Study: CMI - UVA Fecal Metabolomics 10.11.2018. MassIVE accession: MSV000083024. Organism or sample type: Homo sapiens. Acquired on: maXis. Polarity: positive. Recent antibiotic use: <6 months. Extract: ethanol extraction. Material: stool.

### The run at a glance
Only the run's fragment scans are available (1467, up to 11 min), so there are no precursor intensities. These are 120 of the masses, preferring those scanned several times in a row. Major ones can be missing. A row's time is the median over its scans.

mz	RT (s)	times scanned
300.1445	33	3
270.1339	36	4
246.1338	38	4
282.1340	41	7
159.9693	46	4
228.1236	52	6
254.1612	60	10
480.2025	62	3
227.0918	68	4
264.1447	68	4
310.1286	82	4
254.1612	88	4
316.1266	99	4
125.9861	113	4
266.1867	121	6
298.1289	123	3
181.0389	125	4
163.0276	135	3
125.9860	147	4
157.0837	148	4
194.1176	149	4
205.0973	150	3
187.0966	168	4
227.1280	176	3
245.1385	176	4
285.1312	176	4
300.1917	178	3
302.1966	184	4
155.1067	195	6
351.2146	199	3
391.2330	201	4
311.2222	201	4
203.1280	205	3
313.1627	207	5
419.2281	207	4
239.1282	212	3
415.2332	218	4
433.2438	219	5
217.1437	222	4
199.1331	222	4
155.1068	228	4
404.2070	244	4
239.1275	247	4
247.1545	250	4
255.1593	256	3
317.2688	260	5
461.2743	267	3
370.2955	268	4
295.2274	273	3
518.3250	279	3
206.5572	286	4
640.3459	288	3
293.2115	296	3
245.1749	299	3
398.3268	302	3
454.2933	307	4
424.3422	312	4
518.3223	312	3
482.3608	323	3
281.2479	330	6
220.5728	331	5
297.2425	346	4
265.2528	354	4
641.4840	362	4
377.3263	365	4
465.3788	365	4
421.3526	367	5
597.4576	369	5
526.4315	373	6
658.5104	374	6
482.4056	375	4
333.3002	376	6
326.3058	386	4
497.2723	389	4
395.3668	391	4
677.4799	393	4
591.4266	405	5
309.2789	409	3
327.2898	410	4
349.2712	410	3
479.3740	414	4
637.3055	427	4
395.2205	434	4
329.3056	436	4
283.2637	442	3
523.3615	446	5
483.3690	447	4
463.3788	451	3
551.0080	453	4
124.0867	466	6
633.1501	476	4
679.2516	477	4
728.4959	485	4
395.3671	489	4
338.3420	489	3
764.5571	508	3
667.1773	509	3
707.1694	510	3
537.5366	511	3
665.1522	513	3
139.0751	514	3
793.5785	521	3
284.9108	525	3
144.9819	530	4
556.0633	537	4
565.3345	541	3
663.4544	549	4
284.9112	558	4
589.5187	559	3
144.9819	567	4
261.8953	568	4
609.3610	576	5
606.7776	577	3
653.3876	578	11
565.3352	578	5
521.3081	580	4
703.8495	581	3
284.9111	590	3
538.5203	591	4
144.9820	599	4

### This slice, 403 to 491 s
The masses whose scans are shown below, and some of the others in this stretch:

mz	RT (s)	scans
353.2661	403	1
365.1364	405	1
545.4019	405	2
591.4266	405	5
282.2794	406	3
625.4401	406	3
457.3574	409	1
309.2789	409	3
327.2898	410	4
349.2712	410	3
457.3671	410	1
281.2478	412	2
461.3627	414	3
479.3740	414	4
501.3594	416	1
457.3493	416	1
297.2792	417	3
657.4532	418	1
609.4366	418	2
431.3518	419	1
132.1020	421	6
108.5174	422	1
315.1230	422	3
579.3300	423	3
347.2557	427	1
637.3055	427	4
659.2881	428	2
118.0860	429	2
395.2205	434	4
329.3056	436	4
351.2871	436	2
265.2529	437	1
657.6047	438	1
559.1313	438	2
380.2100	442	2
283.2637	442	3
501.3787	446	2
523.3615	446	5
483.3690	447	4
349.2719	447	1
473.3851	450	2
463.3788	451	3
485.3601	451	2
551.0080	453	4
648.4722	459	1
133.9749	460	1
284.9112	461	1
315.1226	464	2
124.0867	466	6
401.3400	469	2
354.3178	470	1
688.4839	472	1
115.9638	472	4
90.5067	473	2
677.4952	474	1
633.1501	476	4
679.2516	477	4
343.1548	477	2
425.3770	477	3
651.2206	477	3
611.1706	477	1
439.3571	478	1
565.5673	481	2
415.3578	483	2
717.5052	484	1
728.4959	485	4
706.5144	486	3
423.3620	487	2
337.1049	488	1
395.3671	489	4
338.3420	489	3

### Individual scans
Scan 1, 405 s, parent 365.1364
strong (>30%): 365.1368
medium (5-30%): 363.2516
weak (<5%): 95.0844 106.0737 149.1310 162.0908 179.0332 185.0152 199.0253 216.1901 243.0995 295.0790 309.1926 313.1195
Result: Tentative composition C20H22NaO5+. This scan alone may not settle the call.

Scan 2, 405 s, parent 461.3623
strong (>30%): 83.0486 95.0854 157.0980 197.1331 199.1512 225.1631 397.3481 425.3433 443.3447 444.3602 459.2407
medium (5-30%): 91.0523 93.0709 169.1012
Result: Tentative composition C29H49O4+.

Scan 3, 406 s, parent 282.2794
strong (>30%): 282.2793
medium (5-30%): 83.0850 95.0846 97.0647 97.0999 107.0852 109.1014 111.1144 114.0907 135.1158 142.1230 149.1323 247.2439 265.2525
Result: Tentatively the lipid FA 18:1 amide (C18H35NO, [M+H]+).
Assigned peaks:
83.0850 C6H11+
95.0846 C7H11+
97.0647 C6H9O+
107.0852 C8H11+
109.1014 C8H13+
114.0907 C6H12NO+
135.1158 C10H15+
142.1230 C8H16NO+
149.1323 C11H17+
265.2525 C18H33O+
282.2793 C18H36NO+ precursor

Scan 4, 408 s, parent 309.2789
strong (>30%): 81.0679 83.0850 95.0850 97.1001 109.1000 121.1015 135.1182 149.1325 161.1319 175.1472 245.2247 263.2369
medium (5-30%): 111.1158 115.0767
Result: Likely the lipid FA 18:2 ethyl ester (C20H36O2, [M+H]+).

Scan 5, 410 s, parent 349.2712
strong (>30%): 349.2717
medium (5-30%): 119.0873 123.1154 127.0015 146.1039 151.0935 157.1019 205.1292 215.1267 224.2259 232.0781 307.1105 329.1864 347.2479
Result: Ion formula C20H38NaO3+; adduct and structure open. Another ion of the same compound would help confirm this.

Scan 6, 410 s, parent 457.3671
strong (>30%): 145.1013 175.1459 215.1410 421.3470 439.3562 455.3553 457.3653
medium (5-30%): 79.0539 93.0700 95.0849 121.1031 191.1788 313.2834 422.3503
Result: Tentative composition C30H49O3+.

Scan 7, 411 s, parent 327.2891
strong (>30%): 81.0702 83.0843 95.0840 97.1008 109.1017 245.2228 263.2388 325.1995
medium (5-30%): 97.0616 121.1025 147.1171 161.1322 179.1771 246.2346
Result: Tentative composition C20H39O3+.

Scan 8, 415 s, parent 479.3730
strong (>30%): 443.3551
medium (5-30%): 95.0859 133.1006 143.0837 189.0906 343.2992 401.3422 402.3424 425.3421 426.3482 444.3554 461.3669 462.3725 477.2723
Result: Ion formula C29H51O5+; adduct and structure open. This scan alone may not settle the call.

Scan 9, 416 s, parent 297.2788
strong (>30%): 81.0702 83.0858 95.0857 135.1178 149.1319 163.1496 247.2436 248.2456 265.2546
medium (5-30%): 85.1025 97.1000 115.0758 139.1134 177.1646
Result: Ion formula C19H37O2+; adduct and structure open.

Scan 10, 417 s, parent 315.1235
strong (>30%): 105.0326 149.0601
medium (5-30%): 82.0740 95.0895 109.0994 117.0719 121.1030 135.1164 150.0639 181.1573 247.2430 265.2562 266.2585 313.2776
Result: Ion C18H19O5+, likely [M+H]+ of C18H18O5; structure open.
Ranked candidates for C18H18O5 [M+H]+:
0.43 Diethylene glycol dibenzoate, O=C(OCCOCCOC(=O)c1ccccc1)c1ccccc1
0.57 not listed
Assigned peaks:
105.0326 C7H5O+
135.1164 C10H15+
149.0601 C9H9O2+

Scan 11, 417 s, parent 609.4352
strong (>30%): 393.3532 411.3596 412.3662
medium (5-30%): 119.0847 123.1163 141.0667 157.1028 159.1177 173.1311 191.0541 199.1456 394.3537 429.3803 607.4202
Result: Tentative composition C35H61O8+. This scan alone may not settle the call.

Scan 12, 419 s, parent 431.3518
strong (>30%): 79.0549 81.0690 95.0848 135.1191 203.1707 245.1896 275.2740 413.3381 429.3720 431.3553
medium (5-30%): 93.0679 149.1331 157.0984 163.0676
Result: Ion formula C28H47O3+; adduct and structure open. Much of the strong signal is not assigned to this ion.

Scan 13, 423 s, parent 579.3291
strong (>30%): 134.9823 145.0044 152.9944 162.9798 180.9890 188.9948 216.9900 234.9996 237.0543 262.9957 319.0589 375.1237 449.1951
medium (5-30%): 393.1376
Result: Tentative composition C28H52O10P+.
Assigned peaks:
145.0044 C5H6O3P+
152.9944 C3H6O5P+
180.9890 C4H6O6P+
188.9948 C6H6O5P+
216.9900 C7H6O6P+
234.9996 C7H8O7P+
237.0543 C15H9O3+

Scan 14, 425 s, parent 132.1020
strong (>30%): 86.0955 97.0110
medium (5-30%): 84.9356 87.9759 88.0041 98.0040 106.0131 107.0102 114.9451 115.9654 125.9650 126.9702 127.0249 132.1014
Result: [M+H]+ of C6H13NO2; a weak lead is Leucine, CC(C)CC(N)C(=O)O or something close to it.
Assigned peaks:
86.0955 C5H12N+
132.1014 C6H14NO2+ precursor

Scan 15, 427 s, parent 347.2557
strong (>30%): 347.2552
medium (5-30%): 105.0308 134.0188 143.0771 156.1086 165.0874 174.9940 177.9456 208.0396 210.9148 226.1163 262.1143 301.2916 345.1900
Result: Tentative composition C20H36NaO3+. Another ion of the same compound would help confirm this.

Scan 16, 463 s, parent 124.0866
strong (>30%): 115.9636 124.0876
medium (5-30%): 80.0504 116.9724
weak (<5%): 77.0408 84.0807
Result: Tentative composition C6H10N3+. This scan alone may not settle the call.

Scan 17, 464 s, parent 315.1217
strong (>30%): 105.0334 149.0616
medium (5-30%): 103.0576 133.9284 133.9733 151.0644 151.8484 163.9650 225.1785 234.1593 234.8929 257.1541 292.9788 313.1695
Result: Ion formula C18H19O5+; adduct and structure open. This scan alone may not settle the call. Much of the strong signal is not assigned to this ion.

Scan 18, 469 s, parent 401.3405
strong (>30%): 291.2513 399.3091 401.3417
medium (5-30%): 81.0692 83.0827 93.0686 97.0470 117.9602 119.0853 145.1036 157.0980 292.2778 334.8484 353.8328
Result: Ion formula C27H45O2+; adduct and structure open. This scan alone may not settle the call. Much of the strong signal is not assigned to this ion.

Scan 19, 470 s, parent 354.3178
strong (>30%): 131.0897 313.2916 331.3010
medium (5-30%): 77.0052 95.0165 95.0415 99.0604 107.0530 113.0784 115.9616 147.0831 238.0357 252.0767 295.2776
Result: No formula scored well. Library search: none.

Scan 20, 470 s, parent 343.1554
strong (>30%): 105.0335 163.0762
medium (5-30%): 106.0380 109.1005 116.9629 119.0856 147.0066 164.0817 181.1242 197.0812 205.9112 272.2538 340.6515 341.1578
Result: Ion formula C20H23O5+; adduct and structure open. This scan alone may not settle the call.

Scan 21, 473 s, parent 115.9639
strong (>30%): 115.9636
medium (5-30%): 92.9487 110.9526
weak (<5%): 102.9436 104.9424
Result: Likely inorganic or metal-containing ion.

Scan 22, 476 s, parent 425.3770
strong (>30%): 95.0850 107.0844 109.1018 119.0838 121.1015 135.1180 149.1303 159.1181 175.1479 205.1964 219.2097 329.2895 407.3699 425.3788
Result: Tentative composition C30H49O+.

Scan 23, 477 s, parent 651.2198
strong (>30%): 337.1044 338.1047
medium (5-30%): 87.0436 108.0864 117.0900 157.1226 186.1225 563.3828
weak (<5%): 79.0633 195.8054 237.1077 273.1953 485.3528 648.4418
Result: Tentative composition C36H36NaO10+.
Assigned peaks:
87.0436 C4H7O2+
117.0900 C6H13O2+
157.1226 C9H17O2+
337.1044 C18H18NaO5+

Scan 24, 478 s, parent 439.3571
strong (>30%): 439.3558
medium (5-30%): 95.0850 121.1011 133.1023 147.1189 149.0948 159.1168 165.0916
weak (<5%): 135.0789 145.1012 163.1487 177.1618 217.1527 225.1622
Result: Ion formula C30H47O2+; adduct and structure open.

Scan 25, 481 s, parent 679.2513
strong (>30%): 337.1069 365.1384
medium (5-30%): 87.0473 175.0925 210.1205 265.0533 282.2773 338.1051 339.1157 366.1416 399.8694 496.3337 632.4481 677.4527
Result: Tentative composition C36H35N6O8+. This scan alone may not settle the call.
Assigned peaks:
339.1157 C27H15+

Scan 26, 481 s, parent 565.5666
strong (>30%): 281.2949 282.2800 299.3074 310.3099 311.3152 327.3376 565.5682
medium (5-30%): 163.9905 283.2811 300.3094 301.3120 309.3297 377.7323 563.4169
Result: Ion formula C36H73N2O2+; adduct and structure open. This scan alone may not settle the call.

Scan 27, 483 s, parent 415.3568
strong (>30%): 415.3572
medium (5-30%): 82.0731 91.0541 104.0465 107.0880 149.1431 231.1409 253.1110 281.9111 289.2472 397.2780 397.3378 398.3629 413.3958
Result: Ion formula C28H47O2+; adduct and structure open. This scan alone may not settle the call.

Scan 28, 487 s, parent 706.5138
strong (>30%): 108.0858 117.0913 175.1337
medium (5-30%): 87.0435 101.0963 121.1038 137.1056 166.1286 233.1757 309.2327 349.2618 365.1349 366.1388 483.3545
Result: Fragments with one fitting formula: 117.0913 C6H13O2+, 101.0963 C6H13O+, 87.0435 C4H7O2+. No formula scored well. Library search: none.

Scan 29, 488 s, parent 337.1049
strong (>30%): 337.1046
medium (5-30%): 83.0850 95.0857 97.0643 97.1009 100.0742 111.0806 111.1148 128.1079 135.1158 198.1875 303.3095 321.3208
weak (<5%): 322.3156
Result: Tentative composition C18H18NaO5+. This scan alone may not settle the call.

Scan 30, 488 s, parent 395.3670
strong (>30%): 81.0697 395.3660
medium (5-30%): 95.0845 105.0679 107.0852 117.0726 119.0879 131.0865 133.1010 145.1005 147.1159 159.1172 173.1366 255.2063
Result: Ion formula C29H47+; adduct and structure open. This scan alone may not settle the call.

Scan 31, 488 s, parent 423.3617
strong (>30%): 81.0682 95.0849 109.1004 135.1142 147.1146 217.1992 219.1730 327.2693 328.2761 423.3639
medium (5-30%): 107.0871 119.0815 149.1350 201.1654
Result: Fragments with one fitting formula: 119.0815 C4H11N2O2+, 95.0849 C7H11+. No formula scored well. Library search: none.

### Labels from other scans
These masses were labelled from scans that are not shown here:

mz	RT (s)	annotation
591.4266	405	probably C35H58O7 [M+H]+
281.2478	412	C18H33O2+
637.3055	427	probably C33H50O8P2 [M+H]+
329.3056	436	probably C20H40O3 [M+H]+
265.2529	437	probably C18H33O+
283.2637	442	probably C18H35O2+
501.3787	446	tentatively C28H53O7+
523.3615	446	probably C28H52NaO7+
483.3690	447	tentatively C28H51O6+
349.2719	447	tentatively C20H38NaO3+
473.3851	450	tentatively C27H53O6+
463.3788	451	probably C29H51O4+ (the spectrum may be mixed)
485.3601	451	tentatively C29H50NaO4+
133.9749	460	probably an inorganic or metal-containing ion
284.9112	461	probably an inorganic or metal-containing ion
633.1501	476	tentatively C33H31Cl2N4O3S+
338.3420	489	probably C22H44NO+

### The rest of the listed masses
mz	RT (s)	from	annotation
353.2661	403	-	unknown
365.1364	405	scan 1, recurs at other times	tentatively C20H22NaO5+ (perhaps background, or a peak's tail)
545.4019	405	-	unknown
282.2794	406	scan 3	tentatively FA 18:1 amide, C18H35NO [M+H]+, usually a lab contaminant
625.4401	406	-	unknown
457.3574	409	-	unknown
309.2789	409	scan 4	likely FA 18:2 ethyl ester, C20H36O2 [M+H]+
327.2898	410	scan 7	tentatively C20H39O3+
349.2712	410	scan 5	probably C20H38NaO3+
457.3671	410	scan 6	tentatively C30H49O3+
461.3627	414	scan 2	tentatively C29H49O4+
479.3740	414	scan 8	probably C29H51O5+
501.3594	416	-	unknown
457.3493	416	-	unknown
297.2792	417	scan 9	probably C19H37O2+
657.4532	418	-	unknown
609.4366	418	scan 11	tentatively C35H61O8+
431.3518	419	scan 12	probably C28H47O3+ (the spectrum may be mixed)
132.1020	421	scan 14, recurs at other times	tentatively Leucine or an isomer, C6H13NO2 [M+H]+ (perhaps background, or a peak's tail)
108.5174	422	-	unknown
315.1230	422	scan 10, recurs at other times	probably C18H18O5 [M+H]+ (perhaps background, or a peak's tail)
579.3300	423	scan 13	tentatively C28H52O10P+
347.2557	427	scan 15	tentatively C20H36NaO3+
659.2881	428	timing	probably [M+Na]+ of the molecule that gives 637.3055 (C33H50O8P2)
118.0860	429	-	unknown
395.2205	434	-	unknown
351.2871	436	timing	probably [M+Na]+ of the molecule that gives 329.3056 (C20H40O3)
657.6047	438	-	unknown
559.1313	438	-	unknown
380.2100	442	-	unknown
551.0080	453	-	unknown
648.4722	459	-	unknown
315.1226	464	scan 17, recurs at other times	probably C18H19O5+ (the spectrum may be mixed) (perhaps background, or a peak's tail)
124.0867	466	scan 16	tentatively C6H10N3+
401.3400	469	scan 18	probably C27H45O2+ (the spectrum may be mixed)
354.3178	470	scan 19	unknown
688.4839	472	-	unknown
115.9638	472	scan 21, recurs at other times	probably an inorganic or metal-containing ion (perhaps background, or a peak's tail)
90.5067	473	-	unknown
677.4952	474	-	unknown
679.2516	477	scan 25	tentatively C36H35N6O8+
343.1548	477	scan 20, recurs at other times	probably C20H23O5+ (perhaps background, or a peak's tail)
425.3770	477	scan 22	tentatively C30H49O+
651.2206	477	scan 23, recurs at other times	tentatively C36H36NaO10+ (perhaps background, or a peak's tail)
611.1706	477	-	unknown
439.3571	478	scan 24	probably C30H47O2+
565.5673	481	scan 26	probably C36H73N2O2+
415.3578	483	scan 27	probably C28H47O2+
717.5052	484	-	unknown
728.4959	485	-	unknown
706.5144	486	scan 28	unknown
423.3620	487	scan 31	unknown
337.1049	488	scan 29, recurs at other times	tentatively C18H18NaO5+ (perhaps background, or a peak's tail)
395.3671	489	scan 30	probably C29H47+

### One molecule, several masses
- At 427 s, 2 masses probably come from one molecule, C33H50O8P2: 637.3055 [M+H]+ and 659.2881 [M+Na]+.
- At 436 s, 2 masses probably come from one molecule, C20H40O3: 329.3056 [M+H]+ and 351.2871 [M+Na]+.